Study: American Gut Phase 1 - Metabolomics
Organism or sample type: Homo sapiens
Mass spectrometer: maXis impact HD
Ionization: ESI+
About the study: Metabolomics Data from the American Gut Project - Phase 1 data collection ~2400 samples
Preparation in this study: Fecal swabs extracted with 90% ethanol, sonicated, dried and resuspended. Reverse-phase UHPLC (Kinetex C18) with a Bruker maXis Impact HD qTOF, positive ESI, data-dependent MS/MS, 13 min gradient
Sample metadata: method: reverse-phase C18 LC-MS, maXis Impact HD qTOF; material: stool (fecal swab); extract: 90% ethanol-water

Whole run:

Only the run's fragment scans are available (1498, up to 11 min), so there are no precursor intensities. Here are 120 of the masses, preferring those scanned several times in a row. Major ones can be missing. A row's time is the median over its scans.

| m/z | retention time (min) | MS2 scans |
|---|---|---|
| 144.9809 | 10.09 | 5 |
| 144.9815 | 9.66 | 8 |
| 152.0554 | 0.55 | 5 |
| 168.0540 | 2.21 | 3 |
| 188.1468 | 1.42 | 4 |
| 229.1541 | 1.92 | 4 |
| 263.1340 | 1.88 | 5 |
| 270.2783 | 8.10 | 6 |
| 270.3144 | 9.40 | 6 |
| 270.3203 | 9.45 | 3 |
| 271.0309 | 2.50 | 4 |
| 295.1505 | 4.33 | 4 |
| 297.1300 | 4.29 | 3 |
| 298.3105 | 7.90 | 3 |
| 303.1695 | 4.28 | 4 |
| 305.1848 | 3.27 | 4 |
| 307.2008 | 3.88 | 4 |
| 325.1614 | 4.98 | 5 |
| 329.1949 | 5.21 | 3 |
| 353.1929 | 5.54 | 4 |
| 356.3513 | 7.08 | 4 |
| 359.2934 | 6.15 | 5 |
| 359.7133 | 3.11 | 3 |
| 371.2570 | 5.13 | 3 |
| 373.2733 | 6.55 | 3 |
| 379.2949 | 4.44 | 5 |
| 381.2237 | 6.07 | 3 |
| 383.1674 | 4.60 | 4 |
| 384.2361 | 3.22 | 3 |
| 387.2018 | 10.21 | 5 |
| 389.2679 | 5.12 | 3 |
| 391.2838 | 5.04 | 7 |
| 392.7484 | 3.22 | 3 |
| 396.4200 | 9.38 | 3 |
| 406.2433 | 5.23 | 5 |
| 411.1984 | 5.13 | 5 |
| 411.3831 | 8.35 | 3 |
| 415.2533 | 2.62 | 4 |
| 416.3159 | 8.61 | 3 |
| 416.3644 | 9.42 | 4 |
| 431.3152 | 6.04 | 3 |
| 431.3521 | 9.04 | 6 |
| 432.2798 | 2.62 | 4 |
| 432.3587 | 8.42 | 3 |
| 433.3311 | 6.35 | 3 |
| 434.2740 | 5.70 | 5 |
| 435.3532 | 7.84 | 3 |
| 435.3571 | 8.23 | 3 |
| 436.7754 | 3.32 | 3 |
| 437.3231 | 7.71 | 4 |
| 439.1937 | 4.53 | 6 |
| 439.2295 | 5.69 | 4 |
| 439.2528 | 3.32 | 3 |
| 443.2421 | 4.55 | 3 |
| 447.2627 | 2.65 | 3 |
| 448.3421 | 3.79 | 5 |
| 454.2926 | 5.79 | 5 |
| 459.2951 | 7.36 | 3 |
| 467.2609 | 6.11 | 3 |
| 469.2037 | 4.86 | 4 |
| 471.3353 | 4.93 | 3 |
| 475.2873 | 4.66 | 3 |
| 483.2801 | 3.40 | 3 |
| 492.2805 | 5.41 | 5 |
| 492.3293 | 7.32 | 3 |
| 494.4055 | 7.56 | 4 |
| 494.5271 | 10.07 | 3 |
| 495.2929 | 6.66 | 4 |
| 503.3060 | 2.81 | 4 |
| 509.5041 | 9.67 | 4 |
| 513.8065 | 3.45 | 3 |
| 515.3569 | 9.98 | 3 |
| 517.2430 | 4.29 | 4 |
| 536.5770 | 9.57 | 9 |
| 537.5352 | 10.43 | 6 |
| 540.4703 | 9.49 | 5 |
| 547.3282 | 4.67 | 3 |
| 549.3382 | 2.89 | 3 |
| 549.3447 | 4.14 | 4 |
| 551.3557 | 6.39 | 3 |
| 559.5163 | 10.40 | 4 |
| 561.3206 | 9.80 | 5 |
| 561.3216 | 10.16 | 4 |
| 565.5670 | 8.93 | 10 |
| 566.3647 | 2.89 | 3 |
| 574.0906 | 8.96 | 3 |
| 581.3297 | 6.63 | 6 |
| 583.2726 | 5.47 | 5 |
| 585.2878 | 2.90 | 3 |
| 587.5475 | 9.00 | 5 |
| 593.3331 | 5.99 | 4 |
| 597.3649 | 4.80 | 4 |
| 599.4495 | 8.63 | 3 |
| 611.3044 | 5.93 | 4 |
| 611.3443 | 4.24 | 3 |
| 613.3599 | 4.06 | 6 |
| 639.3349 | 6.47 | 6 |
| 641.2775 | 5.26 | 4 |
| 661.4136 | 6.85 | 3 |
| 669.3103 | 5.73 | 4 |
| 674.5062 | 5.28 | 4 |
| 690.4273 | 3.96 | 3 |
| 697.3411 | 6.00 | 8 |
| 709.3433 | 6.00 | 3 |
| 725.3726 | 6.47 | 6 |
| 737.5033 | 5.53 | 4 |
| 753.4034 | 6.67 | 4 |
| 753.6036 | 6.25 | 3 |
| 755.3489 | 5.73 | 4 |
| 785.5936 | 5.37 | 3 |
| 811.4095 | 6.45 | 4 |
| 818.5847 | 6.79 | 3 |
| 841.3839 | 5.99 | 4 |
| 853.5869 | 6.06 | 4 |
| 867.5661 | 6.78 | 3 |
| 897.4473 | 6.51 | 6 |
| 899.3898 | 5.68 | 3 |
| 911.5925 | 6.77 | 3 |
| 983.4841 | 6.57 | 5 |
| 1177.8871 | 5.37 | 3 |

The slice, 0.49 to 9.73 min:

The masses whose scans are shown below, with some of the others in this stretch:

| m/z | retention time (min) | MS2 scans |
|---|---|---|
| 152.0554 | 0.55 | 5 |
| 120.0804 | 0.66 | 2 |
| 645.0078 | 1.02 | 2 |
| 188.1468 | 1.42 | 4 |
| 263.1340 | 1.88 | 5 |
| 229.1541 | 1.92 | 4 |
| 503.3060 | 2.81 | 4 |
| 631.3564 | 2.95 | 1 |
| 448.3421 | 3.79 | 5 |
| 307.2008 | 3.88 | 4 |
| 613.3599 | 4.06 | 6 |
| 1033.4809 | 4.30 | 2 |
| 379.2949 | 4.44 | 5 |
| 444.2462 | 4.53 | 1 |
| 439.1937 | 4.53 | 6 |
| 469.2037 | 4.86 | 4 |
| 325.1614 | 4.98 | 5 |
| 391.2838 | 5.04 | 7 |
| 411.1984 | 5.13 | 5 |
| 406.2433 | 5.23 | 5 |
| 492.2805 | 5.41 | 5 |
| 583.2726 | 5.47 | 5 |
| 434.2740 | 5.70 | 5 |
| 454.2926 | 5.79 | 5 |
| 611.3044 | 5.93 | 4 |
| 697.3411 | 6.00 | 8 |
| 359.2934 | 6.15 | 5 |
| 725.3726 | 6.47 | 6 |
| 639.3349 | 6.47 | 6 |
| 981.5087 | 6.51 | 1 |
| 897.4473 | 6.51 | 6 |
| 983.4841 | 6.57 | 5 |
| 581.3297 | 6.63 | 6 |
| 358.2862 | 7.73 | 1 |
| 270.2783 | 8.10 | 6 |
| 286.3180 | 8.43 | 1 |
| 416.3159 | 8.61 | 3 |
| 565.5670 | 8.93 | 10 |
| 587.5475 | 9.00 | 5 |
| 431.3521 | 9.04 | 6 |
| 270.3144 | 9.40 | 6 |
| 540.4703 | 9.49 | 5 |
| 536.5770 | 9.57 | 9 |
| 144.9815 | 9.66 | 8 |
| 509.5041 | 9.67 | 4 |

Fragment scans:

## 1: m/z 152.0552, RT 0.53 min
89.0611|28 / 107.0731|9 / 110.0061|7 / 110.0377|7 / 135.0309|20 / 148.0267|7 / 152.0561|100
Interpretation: Ion formula probably C4H10NO5+. A better scan would help confirm this.

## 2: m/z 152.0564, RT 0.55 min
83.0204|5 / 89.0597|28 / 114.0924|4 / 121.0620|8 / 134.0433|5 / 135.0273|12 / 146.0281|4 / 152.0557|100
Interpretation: Ion formula C5H6N5O+; adduct and structure open. A better scan would help confirm this.

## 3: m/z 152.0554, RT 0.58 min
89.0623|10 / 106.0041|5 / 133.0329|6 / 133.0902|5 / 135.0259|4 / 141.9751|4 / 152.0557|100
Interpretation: Ion formula C4H10NO5+; adduct and structure open. A better scan would help confirm this.

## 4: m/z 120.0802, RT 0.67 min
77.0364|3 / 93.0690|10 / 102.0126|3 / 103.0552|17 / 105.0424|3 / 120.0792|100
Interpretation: Ion formula probably C8H10N+.

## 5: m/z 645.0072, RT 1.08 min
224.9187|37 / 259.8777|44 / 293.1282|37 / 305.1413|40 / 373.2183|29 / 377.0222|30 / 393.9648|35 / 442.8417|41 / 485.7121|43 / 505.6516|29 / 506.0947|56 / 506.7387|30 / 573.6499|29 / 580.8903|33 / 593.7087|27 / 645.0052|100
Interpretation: Likely inorganic or metal-containing ion.

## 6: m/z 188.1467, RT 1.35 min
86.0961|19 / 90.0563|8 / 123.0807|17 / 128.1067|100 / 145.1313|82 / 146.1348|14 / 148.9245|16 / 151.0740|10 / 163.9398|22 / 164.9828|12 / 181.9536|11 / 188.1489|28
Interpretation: Fragments with one fitting formula: 86.0961 C5H12N+. No confident formula. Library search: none.

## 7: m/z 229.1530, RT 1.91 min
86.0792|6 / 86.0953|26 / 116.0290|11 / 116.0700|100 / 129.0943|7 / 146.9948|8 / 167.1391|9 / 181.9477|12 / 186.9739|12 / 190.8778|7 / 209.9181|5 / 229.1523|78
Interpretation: Fragments with one fitting formula: 116.0700 C5H10NO2+, 86.0953 C5H12N+. No confident formula. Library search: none.

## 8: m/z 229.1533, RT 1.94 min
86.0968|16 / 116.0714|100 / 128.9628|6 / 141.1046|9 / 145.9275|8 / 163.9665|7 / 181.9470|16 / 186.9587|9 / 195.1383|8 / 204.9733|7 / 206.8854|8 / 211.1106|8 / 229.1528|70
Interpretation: Ion formula C11H21N2O3+; adduct and structure open. A better scan would help confirm this.

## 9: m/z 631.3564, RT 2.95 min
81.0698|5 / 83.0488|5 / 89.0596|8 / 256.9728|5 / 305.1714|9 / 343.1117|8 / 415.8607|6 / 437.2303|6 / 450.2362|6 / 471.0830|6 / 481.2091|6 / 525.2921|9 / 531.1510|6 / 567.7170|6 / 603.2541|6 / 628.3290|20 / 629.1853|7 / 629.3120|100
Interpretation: Ion formula probably C28H55O15+. A better scan would help confirm this. Some main peaks are unassigned, so the spectrum may be mixed.

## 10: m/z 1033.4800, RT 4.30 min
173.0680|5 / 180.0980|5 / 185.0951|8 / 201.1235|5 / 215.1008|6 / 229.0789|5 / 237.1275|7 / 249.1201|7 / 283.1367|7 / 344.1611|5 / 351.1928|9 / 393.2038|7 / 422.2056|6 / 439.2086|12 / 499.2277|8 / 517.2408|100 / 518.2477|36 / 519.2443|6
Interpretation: Ion formula C56H73O18+; adduct and structure open. A better scan would help confirm this.
Peak assignments: 518.2477 = C28H38O9+• | 517.2408 = C28H37O9+ | 499.2277 = C35H31O3+ | 439.2086 = C26H31O6+ | 393.2038 = C25H29O4+ | 351.1928 = C23H27O3+ | 283.1367 = C11H23O8+ | 237.1275 = C17H17O+ | 185.0951 = C13H13O+

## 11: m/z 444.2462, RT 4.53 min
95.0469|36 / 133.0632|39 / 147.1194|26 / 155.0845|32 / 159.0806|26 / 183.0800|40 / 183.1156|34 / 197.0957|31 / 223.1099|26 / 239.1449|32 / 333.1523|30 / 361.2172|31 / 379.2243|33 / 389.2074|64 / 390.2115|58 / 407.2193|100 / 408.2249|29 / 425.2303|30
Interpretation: Ion formula probably C26H35O6+. What was isolated is the M+1 isotope of that ion.

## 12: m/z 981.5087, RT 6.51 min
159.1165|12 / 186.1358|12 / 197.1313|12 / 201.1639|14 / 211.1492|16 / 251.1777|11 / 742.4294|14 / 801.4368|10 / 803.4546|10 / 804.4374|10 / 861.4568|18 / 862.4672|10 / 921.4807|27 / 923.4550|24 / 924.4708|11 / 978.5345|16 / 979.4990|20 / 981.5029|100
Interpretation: Ion formula probably C48H78NaO19+. A better scan would help confirm this.
Peak assignments: 923.4550 = C45H72NaO18+ (loss of C3H6O) | 921.4807 = C46H74NaO17+ (loss of C2H4O2) | 801.4368 = C42H66NaO13+ (loss of C6H12O6) | 201.1639 = C15H21+ | 197.1313 = C15H17+ | 159.1165 = C12H15+

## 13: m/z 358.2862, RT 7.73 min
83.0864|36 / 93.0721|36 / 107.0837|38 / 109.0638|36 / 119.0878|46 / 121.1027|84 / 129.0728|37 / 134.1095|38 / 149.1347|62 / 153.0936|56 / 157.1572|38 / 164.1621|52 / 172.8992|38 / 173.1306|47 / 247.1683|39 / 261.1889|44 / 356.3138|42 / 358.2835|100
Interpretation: No confident formula. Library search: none.

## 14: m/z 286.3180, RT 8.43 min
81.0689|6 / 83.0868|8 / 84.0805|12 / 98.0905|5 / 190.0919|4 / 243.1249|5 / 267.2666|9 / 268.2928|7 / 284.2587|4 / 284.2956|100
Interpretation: Fragments with one fitting formula: 84.0805 C5H10N+, 81.0689 C6H9+. No confident formula. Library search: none.

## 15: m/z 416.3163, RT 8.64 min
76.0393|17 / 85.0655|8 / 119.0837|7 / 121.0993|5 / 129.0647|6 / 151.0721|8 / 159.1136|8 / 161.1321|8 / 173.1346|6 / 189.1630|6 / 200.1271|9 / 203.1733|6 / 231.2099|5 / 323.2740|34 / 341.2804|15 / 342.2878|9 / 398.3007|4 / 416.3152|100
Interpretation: Ion formula C26H42NO3+; adduct and structure open. Likely class: Steroids and steroid derivatives.
Peak assignments: 416.3152 = C26H42NO3+ precursor | 323.2740 = C24H35+ (loss of C2H7NO3) | 231.2099 = C17H27+ (loss of C9H15NO3) | 200.1271 = C10H18NO3+ | 189.1630 = C14H21+ | 161.1321 = C12H17+ | 85.0655 = C5H9O+ | 76.0393 = C2H6NO2+

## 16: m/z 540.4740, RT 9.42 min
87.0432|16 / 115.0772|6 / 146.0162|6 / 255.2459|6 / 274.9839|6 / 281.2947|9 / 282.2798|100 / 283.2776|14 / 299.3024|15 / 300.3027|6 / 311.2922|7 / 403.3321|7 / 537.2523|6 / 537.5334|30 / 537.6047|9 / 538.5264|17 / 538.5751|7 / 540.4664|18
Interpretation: Ion formula C34H63NNaO2+; adduct and structure open. This ion alone may not settle the call.
Peak assignments: 311.2922 = C20H39O2+ | 282.2798 = C18H36NO+ | 87.0432 = C4H7O2+

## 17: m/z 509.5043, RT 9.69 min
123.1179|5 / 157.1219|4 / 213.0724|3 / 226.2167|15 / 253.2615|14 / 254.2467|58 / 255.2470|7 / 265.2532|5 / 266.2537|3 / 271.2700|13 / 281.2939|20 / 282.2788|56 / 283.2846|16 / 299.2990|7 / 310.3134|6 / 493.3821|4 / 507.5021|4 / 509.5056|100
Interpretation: Ion C32H65N2O2+, likely [M+H]+ of C32H64N2O2; structure open. Likely class: Fatty Acyls.
Structure candidates for C32H64N2O2 [M+H]+, most likely first: N-[2-(tetradecanoylamino)ethyl]hexadecanamide, CCCCCCCCCCCCCCCC(=O)NCCNC(=O)CCCCCCCCCCCCC: 0.50 | not listed: 0.50
Peak assignments: 509.5056 = C32H65N2O2+ precursor | 282.2788 = C18H36NO+ | 281.2939 = C18H37N2+ | 265.2532 = C18H33O+ | 254.2467 = C16H32NO+ | 226.2167 = C14H28NO+ | 157.1219 = C9H17O2+

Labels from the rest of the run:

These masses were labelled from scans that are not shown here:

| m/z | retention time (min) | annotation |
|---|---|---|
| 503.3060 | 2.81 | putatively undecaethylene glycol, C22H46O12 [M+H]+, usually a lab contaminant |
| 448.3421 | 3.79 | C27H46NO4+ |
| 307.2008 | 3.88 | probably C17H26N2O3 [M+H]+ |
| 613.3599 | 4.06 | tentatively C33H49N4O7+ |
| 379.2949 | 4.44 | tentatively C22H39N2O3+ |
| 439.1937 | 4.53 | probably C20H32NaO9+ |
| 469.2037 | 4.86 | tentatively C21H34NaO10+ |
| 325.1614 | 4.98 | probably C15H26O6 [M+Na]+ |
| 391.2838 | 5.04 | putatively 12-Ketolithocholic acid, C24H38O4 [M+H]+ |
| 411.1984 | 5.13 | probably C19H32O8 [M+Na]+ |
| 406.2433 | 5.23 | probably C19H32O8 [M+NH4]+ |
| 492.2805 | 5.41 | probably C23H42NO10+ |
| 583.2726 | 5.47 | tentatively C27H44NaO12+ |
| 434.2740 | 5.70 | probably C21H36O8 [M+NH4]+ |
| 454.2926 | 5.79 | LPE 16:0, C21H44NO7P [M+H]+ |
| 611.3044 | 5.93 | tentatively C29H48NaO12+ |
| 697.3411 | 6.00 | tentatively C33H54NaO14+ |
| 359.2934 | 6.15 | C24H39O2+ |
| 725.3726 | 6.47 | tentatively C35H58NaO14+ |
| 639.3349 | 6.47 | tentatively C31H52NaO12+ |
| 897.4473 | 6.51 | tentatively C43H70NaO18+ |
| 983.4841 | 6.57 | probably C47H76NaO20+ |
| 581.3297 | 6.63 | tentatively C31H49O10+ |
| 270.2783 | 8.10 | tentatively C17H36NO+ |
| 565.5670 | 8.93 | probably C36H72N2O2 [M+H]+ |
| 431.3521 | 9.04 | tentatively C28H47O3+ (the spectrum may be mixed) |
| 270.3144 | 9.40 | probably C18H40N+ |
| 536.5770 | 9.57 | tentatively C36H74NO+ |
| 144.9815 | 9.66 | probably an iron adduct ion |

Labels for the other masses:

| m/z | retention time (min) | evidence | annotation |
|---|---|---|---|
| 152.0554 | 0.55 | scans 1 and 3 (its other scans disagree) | tentatively C4H10NO5+ |
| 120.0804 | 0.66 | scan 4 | tentatively C8H10N+ |
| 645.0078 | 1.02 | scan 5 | probably an inorganic or metal-containing ion |
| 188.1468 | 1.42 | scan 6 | unlabelled |
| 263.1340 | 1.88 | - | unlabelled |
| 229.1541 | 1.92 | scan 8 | probably C11H21N2O3+ |
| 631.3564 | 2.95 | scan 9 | tentatively C28H55O15+ (the spectrum may be mixed) |
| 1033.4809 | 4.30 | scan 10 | probably C56H73O18+ |
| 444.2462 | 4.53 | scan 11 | perhaps an isotope peak of C26H35O6+ |
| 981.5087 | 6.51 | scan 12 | tentatively C48H78NaO19+ |
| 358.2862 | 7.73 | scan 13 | unlabelled |
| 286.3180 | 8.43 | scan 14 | unlabelled |
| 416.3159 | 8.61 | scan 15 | C26H42NO3+ |
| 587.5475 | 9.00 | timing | probably [M+Na]+ of the molecule that gives 565.5670 (C36H72N2O2) |
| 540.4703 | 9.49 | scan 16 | probably C34H63NNaO2+ |
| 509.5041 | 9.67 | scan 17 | probably C32H64N2O2 [M+H]+ |

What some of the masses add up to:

- At 8.93 min, 2 masses probably come from one molecule, C36H72N2O2: 565.5670 [M+H]+ and 587.5475 [M+Na]+.